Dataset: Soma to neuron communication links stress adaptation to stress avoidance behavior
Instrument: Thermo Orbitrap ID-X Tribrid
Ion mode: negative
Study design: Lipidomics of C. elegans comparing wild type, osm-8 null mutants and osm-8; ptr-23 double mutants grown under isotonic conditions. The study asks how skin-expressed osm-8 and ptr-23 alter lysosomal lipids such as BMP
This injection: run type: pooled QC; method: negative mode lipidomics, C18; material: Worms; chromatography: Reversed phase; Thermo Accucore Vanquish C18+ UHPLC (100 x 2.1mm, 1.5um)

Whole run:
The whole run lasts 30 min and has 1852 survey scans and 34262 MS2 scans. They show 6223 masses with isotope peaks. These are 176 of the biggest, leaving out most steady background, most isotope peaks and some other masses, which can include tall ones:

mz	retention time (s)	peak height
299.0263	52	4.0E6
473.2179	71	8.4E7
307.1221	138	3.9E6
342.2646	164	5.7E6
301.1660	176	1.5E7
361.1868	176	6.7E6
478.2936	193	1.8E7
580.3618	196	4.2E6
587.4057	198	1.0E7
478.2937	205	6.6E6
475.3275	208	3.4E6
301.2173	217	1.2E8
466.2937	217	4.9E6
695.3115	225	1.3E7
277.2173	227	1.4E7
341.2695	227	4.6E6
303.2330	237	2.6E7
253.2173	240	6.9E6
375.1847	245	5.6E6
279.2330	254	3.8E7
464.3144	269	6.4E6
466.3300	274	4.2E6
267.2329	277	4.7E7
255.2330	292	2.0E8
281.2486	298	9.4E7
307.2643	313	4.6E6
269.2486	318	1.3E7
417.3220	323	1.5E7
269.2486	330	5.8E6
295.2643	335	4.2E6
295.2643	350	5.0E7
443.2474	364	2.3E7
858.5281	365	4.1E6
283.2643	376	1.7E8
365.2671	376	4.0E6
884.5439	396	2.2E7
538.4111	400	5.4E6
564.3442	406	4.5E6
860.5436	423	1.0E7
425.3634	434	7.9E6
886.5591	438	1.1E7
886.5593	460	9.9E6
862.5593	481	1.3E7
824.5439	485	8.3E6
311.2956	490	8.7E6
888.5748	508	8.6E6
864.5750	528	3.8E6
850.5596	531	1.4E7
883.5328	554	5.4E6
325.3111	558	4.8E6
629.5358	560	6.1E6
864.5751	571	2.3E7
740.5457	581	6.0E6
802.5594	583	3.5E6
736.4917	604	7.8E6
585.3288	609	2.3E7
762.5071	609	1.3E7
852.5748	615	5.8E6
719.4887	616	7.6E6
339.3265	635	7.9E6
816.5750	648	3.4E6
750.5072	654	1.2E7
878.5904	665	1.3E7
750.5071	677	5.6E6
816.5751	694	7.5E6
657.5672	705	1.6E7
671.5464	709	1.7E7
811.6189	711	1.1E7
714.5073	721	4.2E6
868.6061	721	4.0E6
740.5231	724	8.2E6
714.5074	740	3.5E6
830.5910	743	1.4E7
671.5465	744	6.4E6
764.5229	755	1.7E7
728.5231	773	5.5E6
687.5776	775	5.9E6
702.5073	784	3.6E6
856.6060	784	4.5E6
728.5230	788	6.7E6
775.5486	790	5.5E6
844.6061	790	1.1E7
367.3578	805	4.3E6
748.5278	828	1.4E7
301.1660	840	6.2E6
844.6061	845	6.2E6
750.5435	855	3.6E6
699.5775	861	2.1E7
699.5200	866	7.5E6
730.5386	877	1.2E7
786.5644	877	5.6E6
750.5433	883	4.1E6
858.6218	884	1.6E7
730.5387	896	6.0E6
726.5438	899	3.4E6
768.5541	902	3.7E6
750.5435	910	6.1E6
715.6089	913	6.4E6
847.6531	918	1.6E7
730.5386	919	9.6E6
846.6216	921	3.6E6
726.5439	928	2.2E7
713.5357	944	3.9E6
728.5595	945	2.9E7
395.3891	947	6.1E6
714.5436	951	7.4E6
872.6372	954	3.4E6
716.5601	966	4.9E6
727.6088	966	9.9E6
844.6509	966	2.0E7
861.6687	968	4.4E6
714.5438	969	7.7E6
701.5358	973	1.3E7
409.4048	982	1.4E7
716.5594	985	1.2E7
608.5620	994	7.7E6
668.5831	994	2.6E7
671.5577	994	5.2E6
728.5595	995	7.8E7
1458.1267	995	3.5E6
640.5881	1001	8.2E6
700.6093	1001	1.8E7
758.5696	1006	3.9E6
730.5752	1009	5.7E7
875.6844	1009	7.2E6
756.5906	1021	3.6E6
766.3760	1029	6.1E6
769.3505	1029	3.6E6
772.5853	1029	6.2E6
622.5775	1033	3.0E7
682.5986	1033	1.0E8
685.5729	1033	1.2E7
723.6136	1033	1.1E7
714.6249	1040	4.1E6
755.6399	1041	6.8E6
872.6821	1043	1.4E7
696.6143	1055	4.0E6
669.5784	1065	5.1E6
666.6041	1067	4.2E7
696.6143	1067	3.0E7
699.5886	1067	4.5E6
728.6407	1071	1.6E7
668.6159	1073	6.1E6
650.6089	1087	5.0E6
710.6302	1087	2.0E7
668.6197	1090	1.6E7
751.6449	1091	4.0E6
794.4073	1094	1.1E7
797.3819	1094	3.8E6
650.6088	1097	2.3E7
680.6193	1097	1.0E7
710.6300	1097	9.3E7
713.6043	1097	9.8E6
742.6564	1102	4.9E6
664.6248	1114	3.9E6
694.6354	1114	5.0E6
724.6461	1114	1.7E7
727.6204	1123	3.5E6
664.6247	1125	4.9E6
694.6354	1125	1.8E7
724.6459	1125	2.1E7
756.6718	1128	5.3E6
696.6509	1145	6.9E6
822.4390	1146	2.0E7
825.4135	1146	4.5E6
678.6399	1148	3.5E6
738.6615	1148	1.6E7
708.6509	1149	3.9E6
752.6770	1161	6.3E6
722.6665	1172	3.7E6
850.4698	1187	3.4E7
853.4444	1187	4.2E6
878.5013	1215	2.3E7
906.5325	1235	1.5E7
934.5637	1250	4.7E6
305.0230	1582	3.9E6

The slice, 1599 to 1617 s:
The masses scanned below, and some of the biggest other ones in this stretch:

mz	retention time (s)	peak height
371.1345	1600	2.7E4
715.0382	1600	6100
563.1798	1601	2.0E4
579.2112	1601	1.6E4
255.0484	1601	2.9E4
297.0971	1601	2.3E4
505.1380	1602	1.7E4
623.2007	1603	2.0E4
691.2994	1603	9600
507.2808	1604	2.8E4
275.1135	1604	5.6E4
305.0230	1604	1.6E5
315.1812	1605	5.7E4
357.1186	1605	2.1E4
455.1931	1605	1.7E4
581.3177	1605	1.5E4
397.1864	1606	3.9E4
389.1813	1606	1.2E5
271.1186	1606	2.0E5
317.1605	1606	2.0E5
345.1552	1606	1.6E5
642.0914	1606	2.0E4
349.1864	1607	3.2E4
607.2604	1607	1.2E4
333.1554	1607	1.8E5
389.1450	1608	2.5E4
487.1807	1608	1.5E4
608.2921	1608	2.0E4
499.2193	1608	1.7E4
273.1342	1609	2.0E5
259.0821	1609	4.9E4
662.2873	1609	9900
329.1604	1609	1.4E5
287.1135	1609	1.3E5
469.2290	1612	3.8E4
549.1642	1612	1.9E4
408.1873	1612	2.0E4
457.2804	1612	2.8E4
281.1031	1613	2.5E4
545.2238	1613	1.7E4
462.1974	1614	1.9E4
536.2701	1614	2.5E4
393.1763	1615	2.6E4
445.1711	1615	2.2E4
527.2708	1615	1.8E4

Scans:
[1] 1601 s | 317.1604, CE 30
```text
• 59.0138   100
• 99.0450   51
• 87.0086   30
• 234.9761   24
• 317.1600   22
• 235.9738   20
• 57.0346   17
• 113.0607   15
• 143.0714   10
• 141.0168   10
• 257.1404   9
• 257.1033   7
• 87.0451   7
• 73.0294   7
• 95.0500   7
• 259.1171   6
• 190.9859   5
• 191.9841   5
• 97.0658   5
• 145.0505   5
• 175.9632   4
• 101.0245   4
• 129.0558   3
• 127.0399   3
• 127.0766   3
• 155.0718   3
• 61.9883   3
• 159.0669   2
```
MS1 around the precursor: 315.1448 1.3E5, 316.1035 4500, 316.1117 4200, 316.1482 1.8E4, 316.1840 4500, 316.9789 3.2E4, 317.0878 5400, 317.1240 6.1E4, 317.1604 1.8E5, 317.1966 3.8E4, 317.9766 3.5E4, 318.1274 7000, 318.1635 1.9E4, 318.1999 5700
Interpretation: Best ion formula, uncertain: C15H25O7-. (p = 0.84).
Assigned peaks:
57.0346: C3H5O-
59.0138: C2H3O2-
73.0294: C3H5O2-
87.0086: C3H3O3-
87.0451: C4H7O2-
95.0500: C6H7O-
97.0658: C6H9O-
99.0450: C5H7O2-
113.0607: C6H9O2-
143.0714: C7H11O3-
145.0505: C6H9O4-
257.1033: C12H17O6- (loss of C3H8O)
257.1404: C13H21O5- (loss of C2H4O2)
317.1600: precursor

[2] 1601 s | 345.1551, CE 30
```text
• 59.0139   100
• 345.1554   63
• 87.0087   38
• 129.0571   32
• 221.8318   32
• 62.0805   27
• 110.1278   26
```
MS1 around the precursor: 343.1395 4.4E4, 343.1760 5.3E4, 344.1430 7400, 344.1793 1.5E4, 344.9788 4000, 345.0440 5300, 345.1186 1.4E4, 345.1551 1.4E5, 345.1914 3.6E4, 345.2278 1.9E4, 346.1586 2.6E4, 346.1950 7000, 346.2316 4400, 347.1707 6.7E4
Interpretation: The ion is C16H25O8-. A better scan would help confirm this. (p = 0.96).
Assigned peaks:
59.0139: C2H3O2-
87.0087: C3H3O3-
345.1554: precursor

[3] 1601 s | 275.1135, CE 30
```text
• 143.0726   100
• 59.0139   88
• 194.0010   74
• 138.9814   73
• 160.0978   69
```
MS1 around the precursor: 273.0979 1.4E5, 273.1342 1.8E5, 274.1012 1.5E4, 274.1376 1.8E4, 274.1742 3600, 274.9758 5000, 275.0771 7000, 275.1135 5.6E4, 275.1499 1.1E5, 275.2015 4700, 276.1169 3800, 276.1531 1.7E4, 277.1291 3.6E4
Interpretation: Best ion formula, uncertain: C12H19O7-. A better scan would help confirm this. The spectrum may be mixed.

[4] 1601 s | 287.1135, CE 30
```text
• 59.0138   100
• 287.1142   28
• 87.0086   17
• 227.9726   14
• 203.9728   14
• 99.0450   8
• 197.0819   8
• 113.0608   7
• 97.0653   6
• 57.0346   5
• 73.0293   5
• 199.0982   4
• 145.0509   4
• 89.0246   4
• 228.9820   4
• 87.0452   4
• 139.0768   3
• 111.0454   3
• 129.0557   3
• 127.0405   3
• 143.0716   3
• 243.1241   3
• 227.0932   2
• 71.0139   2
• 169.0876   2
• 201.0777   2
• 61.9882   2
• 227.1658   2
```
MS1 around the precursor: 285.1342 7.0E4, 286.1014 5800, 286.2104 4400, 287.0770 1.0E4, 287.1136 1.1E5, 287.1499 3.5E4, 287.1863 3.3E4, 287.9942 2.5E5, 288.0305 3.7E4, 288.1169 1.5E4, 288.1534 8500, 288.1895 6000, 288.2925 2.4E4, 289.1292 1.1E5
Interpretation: Best ion formula, uncertain: C13H19O7-. (p = 0.88).
Assigned peaks:
57.0346: C3H5O-
59.0138: C2H3O2-
73.0293: C3H5O2-
87.0086: C3H3O3-
97.0653: C6H9O-
99.0450: C5H7O2-
113.0608: C6H9O2-
197.0819: C10H13O4- (loss of C3H6O3)
199.0982: C10H15O4- (loss of C3H4O3)
287.1142: precursor

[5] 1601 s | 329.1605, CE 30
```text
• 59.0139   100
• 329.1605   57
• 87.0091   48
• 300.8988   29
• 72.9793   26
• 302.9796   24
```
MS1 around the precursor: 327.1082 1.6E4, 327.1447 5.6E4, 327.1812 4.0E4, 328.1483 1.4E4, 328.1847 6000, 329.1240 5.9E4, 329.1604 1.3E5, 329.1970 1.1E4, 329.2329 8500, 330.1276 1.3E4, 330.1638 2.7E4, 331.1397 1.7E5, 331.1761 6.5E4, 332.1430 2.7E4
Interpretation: Best ion formula, uncertain: C16H25O7-. (p = 0.64).
Assigned peaks:
59.0139: C2H3O2-
87.0091: C3H3O3-
329.1605: precursor

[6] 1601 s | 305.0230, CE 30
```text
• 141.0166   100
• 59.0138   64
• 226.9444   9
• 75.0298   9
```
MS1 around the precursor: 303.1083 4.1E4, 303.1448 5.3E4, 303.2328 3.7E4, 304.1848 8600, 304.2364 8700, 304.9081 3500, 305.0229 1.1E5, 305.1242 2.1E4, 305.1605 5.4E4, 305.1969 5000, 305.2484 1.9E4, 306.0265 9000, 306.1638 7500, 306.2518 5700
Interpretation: Likely salt cluster ion: C8H12O8Na3-. A better scan would help confirm this. (p = 0.95) The spectrum may be mixed.

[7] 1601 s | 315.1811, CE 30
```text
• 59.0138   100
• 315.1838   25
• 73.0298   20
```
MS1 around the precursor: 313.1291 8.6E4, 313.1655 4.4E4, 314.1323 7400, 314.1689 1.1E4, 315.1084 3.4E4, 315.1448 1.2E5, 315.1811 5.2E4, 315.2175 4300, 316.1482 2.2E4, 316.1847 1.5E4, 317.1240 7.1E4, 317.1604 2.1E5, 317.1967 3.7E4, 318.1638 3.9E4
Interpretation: The ion is C16H27O6-. (p = 0.97).
Assigned peaks:
59.0138: C2H3O2-
73.0298: C3H5O2-
315.1838: precursor

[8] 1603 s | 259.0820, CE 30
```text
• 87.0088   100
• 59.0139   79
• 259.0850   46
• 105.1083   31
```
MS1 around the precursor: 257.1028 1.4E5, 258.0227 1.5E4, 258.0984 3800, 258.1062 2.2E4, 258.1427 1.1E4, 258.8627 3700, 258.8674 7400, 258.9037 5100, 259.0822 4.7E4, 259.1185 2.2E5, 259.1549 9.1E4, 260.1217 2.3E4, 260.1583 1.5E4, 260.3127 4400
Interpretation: C11H15O7-; most likely C11H16O7 as [M-H]-. No structure assigned. (p = 0.75) The spectrum may be mixed.
Chance of each structure for C11H16O7 [M-H]-:
CC(=O)C1(O)OC(C)C(O)(C(C)=O)C1(O)C(C)=O, p=17%
CC(=O)OC1C(C)OC(O)(C(C)=O)C1(O)C(C)=O, p=7%
CC(=O)OC1C(C)OC(O)(C(C)=O)C1OC(C)=O, p=5%
not listed, p=71%
Assigned peaks:
59.0139: C2H3O2-
87.0088: C3H3O3-
259.0850: precursor

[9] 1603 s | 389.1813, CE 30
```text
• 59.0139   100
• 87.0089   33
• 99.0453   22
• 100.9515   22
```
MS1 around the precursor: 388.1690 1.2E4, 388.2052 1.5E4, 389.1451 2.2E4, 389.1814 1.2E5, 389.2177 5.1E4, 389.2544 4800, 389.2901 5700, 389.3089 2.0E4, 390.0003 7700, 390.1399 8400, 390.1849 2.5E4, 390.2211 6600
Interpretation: The ion is C18H29O9-. (p = 0.98).
Assigned peaks:
59.0139: C2H3O2-
87.0089: C3H3O3-
99.0453: C5H7O2-

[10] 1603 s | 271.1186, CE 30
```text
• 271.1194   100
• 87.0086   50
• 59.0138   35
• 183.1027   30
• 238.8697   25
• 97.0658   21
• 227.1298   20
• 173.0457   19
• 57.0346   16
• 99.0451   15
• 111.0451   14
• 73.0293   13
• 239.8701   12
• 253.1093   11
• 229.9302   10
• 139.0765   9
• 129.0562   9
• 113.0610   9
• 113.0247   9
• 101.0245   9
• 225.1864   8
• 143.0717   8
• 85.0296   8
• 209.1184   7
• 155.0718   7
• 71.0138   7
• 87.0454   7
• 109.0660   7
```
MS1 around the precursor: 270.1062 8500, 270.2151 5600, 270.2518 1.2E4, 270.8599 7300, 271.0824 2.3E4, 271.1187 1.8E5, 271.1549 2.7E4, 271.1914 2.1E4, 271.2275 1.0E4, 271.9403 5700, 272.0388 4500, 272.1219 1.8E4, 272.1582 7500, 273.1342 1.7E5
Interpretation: The ion is C13H19O6-. (p = 0.98).
Assigned peaks:
57.0346: C3H5O-
59.0138: C2H3O2-
71.0138: C3H3O2-
73.0293: C3H5O2-
85.0296: C4H5O2-
87.0086: C3H3O3-
87.0454: C4H7O2-
97.0658: C6H9O-
99.0451: C5H7O2-
101.0245: C4H5O3-
109.0660: C7H9O-
111.0451: C6H7O2-
113.0247: C5H5O3-
113.0610: C6H9O2-
129.0562: C6H9O3-
139.0765: C8H11O2-
143.0717: C7H11O3-
155.0718: C8H11O3-
173.0457: C7H9O5- (loss of C6H10O)
183.1027: C10H15O3- (loss of C3H4O3)
209.1184: C12H17O3- (loss of CH2O3)
227.1298: C12H19O4- (loss of CO2)
271.1194: precursor

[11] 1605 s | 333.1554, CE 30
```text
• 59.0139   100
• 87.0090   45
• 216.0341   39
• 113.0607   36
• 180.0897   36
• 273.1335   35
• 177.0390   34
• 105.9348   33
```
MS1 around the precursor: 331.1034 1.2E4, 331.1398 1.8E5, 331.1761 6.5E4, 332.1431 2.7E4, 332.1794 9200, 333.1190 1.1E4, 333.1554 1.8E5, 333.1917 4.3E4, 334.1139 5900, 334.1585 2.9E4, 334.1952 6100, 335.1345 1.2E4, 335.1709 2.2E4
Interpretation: The ion is C15H25O8-. (p = 0.98).
Assigned peaks:
59.0139: C2H3O2-
87.0090: C3H3O3-
113.0607: C6H9O2-
273.1335: C13H21O6- (loss of C2H4O2)

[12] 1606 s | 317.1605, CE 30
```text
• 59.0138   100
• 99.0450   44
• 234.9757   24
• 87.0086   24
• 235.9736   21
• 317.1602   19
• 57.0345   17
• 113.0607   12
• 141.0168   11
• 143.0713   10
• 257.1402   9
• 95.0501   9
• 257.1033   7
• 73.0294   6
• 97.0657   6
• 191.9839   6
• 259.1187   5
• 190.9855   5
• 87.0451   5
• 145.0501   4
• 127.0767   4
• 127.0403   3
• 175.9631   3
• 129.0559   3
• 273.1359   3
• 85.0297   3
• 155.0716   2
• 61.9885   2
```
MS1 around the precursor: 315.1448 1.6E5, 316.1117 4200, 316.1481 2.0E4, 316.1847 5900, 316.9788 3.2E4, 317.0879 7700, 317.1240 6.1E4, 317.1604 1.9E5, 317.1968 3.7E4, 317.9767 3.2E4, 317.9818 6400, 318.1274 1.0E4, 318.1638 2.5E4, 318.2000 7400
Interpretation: Best ion formula, uncertain: C15H25O7-. (p = 0.84).
Assigned peaks:
57.0345: C3H5O-
59.0138: C2H3O2-
73.0294: C3H5O2-
87.0086: C3H3O3-
87.0451: C4H7O2-
95.0501: C6H7O-
97.0657: C6H9O-
99.0450: C5H7O2-
113.0607: C6H9O2-
143.0713: C7H11O3-
257.1033: C12H17O6- (loss of C3H8O)
257.1402: C13H21O5- (loss of C2H4O2)
259.1187: C12H19O6- (loss of C3H6O)
317.1602: precursor

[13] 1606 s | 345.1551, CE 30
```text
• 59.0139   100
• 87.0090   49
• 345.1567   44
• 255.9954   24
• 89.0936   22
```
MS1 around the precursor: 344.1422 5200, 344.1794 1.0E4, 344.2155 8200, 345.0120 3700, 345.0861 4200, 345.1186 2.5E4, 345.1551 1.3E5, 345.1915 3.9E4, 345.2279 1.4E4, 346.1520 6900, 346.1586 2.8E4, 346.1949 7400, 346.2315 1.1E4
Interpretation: The ion is C16H25O8-. (p = 0.91).
Assigned peaks:
59.0139: C2H3O2-
87.0090: C3H3O3-
345.1567: precursor

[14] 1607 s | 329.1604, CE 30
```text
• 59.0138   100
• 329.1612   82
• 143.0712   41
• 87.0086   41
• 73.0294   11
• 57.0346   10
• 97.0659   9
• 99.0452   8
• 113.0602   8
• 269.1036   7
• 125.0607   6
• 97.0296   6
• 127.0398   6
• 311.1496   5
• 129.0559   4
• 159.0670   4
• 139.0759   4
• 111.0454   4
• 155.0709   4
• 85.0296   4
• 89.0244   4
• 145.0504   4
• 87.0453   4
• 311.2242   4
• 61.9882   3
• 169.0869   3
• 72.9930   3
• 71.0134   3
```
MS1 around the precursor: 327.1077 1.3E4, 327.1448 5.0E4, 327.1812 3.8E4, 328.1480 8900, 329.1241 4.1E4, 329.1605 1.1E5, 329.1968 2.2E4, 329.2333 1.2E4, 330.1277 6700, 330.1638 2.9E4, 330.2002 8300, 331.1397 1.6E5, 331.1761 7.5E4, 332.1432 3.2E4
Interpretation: The ion is C16H25O7-. (p = 0.98).
Assigned peaks:
57.0346: C3H5O-
59.0138: C2H3O2-
73.0294: C3H5O2-
87.0086: C3H3O3-
97.0296: C5H5O2-
97.0659: C6H9O-
99.0452: C5H7O2-
111.0454: C6H7O2-
113.0602: C6H9O2-
125.0607: C7H9O2-
127.0398: C6H7O3-
129.0559: C6H9O3-
139.0759: C8H11O2-
143.0712: C7H11O3-
159.0670: C7H11O4-
269.1036: C13H17O6- (loss of C3H8O)
311.1496: C16H23O6- (loss of H2O)
329.1612: precursor

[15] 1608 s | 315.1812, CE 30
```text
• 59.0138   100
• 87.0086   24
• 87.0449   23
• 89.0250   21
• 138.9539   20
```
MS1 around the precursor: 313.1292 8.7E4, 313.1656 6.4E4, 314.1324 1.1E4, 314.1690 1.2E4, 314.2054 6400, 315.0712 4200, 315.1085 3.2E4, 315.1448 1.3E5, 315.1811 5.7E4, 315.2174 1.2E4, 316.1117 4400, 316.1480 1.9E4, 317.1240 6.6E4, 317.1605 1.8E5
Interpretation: The ion is C16H27O6-. (p = 0.92).
Assigned peaks:
59.0138: C2H3O2-
87.0086: C3H3O3-
87.0449: C4H7O2-
89.0250: C3H5O3-

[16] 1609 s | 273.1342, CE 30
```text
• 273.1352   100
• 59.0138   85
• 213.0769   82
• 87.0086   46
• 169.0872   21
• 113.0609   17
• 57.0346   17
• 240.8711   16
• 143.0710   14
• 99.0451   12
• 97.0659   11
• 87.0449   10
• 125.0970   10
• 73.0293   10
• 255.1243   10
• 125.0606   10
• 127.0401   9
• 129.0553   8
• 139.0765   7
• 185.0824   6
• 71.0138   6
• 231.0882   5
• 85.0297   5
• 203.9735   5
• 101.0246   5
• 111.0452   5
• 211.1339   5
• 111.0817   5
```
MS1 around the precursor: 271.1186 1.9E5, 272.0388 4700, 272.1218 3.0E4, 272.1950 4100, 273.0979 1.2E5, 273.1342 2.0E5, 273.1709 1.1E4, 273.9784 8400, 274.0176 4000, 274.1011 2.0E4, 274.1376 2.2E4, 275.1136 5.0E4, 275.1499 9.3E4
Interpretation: The ion is C13H21O6-. (p = 1.00).
Assigned peaks:
57.0346: C3H5O-
59.0138: C2H3O2-
71.0138: C3H3O2-
73.0293: C3H5O2-
85.0297: C4H5O2-
87.0086: C3H3O3-
87.0449: C4H7O2-
97.0659: C6H9O-
99.0451: C5H7O2-
101.0246: C4H5O3-
111.0452: C6H7O2-
111.0817: C7H11O-
113.0609: C6H9O2-
125.0606: C7H9O2-
125.0970: C8H13O-
127.0401: C6H7O3-
129.0553: C6H9O3-
139.0765: C8H11O2-
143.0710: C7H11O3-
169.0872: C9H13O3-
185.0824: C9H13O4- (loss of C4H8O2)
211.1339: C12H19O3- (loss of CH2O3)
213.0769: C10H13O5- (loss of C3H8O)
231.0882: C10H15O6- (loss of C3H6)
255.1243: C13H19O5- (loss of H2O)
273.1352: precursor

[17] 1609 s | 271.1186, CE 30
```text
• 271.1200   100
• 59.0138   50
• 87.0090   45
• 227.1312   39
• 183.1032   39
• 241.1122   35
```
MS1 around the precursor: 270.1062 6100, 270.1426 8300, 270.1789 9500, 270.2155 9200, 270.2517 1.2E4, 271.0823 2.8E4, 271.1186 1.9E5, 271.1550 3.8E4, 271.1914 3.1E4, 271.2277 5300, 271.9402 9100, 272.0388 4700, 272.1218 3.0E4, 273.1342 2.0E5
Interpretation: The ion is C13H19O6-. (p = 0.99).
Assigned peaks:
59.0138: C2H3O2-
87.0090: C3H3O3-
183.1032: C10H15O3- (loss of C3H4O3)
271.1200: precursor

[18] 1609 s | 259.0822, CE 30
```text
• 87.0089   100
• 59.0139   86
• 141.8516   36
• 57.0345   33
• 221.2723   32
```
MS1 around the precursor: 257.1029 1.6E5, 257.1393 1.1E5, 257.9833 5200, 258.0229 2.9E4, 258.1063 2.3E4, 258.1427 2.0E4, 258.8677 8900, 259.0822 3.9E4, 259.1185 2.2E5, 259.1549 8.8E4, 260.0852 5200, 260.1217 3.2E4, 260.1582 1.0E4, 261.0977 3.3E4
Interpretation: The ion is C11H15O7-. (p = 0.90).
Assigned peaks:
57.0345: C3H5O-
59.0139: C2H3O2-
87.0089: C3H3O3-

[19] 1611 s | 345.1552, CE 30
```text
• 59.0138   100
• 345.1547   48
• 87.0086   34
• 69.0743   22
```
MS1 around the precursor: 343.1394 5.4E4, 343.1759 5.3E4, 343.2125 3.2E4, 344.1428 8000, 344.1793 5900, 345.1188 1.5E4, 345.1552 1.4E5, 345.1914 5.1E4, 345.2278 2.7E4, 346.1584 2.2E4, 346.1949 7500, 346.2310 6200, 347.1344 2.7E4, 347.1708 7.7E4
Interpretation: The ion is C16H25O8-. (p = 0.97).
Assigned peaks:
59.0138: C2H3O2-
87.0086: C3H3O3-
345.1547: precursor

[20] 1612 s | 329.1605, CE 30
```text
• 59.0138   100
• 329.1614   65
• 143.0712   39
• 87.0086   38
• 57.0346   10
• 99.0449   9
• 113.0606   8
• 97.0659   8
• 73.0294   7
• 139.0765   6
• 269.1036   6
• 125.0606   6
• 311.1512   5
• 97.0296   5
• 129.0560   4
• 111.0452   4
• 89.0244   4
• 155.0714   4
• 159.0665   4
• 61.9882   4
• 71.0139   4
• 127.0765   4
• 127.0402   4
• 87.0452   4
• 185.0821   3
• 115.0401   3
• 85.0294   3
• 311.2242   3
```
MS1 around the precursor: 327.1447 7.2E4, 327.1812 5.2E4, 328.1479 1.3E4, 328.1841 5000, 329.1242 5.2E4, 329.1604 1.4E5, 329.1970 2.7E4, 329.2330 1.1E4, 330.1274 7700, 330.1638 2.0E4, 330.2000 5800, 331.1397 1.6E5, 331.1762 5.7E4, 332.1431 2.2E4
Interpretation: The ion is C16H25O7-. (p = 0.98).
Assigned peaks:
57.0346: C3H5O-
59.0138: C2H3O2-
73.0294: C3H5O2-
87.0086: C3H3O3-
89.0244: C3H5O3-
97.0296: C5H5O2-
97.0659: C6H9O-
99.0449: C5H7O2-
111.0452: C6H7O2-
113.0606: C6H9O2-
125.0606: C7H9O2-
129.0560: C6H9O3-
139.0765: C8H11O2-
143.0712: C7H11O3-
155.0714: C8H11O3-
159.0665: C7H11O4-
269.1036: C13H17O6- (loss of C3H8O)
329.1614: precursor

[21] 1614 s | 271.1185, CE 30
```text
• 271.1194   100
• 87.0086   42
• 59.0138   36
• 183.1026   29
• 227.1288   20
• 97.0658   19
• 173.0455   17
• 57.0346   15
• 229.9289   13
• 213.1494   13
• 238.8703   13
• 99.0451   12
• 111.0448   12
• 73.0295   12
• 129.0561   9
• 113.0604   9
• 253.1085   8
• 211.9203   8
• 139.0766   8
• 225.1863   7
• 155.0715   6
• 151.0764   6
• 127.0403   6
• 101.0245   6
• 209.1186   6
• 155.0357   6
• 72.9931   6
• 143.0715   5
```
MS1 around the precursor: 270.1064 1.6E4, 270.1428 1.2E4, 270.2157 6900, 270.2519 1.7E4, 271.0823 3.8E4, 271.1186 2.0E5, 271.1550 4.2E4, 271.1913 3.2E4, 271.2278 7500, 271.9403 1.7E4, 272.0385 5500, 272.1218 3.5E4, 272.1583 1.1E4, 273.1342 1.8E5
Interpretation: The ion is C13H19O6-. (p = 0.98).
Assigned peaks:
57.0346: C3H5O-
59.0138: C2H3O2-
72.9931: C2HO3-
73.0295: C3H5O2-
87.0086: C3H3O3-
97.0658: C6H9O-
99.0451: C5H7O2-
101.0245: C4H5O3-
111.0448: C6H7O2-
113.0604: C6H9O2-
127.0403: C6H7O3-
129.0561: C6H9O3-
139.0766: C8H11O2-
143.0715: C7H11O3-
151.0764: C9H11O2-
155.0357: C7H7O4-
155.0715: C8H11O3-
173.0455: C7H9O5- (loss of C6H10O)
183.1026: C10H15O3- (loss of C3H4O3)
209.1186: C12H17O3- (loss of CH2O3)
227.1288: C12H19O4- (loss of CO2)
253.1085: C13H17O5- (loss of H2O)
271.1194: precursor

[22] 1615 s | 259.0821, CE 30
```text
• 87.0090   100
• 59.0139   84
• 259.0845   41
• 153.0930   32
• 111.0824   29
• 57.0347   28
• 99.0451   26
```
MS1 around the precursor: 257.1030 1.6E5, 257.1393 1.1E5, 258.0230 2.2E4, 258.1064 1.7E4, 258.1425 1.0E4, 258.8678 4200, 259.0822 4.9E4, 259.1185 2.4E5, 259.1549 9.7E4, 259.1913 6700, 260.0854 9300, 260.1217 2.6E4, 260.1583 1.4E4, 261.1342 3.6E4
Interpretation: The ion is C11H15O7-. (p = 0.99).
Assigned peaks:
57.0347: C3H5O-
59.0139: C2H3O2-
87.0090: C3H3O3-
99.0451: C5H7O2-
111.0824: C7H11O-
153.0930: C9H13O2-
259.0845: precursor

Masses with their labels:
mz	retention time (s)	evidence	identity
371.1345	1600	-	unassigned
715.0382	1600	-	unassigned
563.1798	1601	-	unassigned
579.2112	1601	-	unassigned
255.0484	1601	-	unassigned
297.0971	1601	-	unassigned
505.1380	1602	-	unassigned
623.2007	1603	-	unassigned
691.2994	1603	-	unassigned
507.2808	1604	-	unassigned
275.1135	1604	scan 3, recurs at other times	tentatively C12H19O7- (the spectrum may be mixed) (perhaps background, or a peak's tail)
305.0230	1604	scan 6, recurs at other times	probably a salt cluster ion (perhaps background, or a peak's tail)
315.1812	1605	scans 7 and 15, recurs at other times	C16H27O6- (perhaps background, or a peak's tail)
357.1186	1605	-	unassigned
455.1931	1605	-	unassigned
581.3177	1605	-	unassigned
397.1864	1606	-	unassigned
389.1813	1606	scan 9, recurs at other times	C18H29O9- (perhaps background, or a peak's tail)
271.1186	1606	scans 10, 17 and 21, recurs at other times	C13H19O6- (perhaps background, or a peak's tail)
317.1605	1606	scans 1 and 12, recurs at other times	tentatively C15H25O7- (perhaps background, or a peak's tail)
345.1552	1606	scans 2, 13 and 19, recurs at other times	probably C16H25O8- (perhaps background, or a peak's tail)
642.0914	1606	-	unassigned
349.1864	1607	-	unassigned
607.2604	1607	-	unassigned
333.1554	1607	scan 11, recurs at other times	C15H25O8- (perhaps background, or a peak's tail)
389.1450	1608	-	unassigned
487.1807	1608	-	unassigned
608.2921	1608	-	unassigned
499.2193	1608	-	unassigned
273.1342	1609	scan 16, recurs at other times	C13H21O6- (perhaps background, or a peak's tail)
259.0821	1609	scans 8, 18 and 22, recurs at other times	probably C11H16O7 [M-H]- (the spectrum may be mixed) (perhaps background, or a peak's tail)
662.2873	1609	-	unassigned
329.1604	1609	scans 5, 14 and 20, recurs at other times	tentatively C16H25O7- (perhaps background, or a peak's tail)
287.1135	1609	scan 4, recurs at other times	tentatively C13H19O7- (perhaps background, or a peak's tail)
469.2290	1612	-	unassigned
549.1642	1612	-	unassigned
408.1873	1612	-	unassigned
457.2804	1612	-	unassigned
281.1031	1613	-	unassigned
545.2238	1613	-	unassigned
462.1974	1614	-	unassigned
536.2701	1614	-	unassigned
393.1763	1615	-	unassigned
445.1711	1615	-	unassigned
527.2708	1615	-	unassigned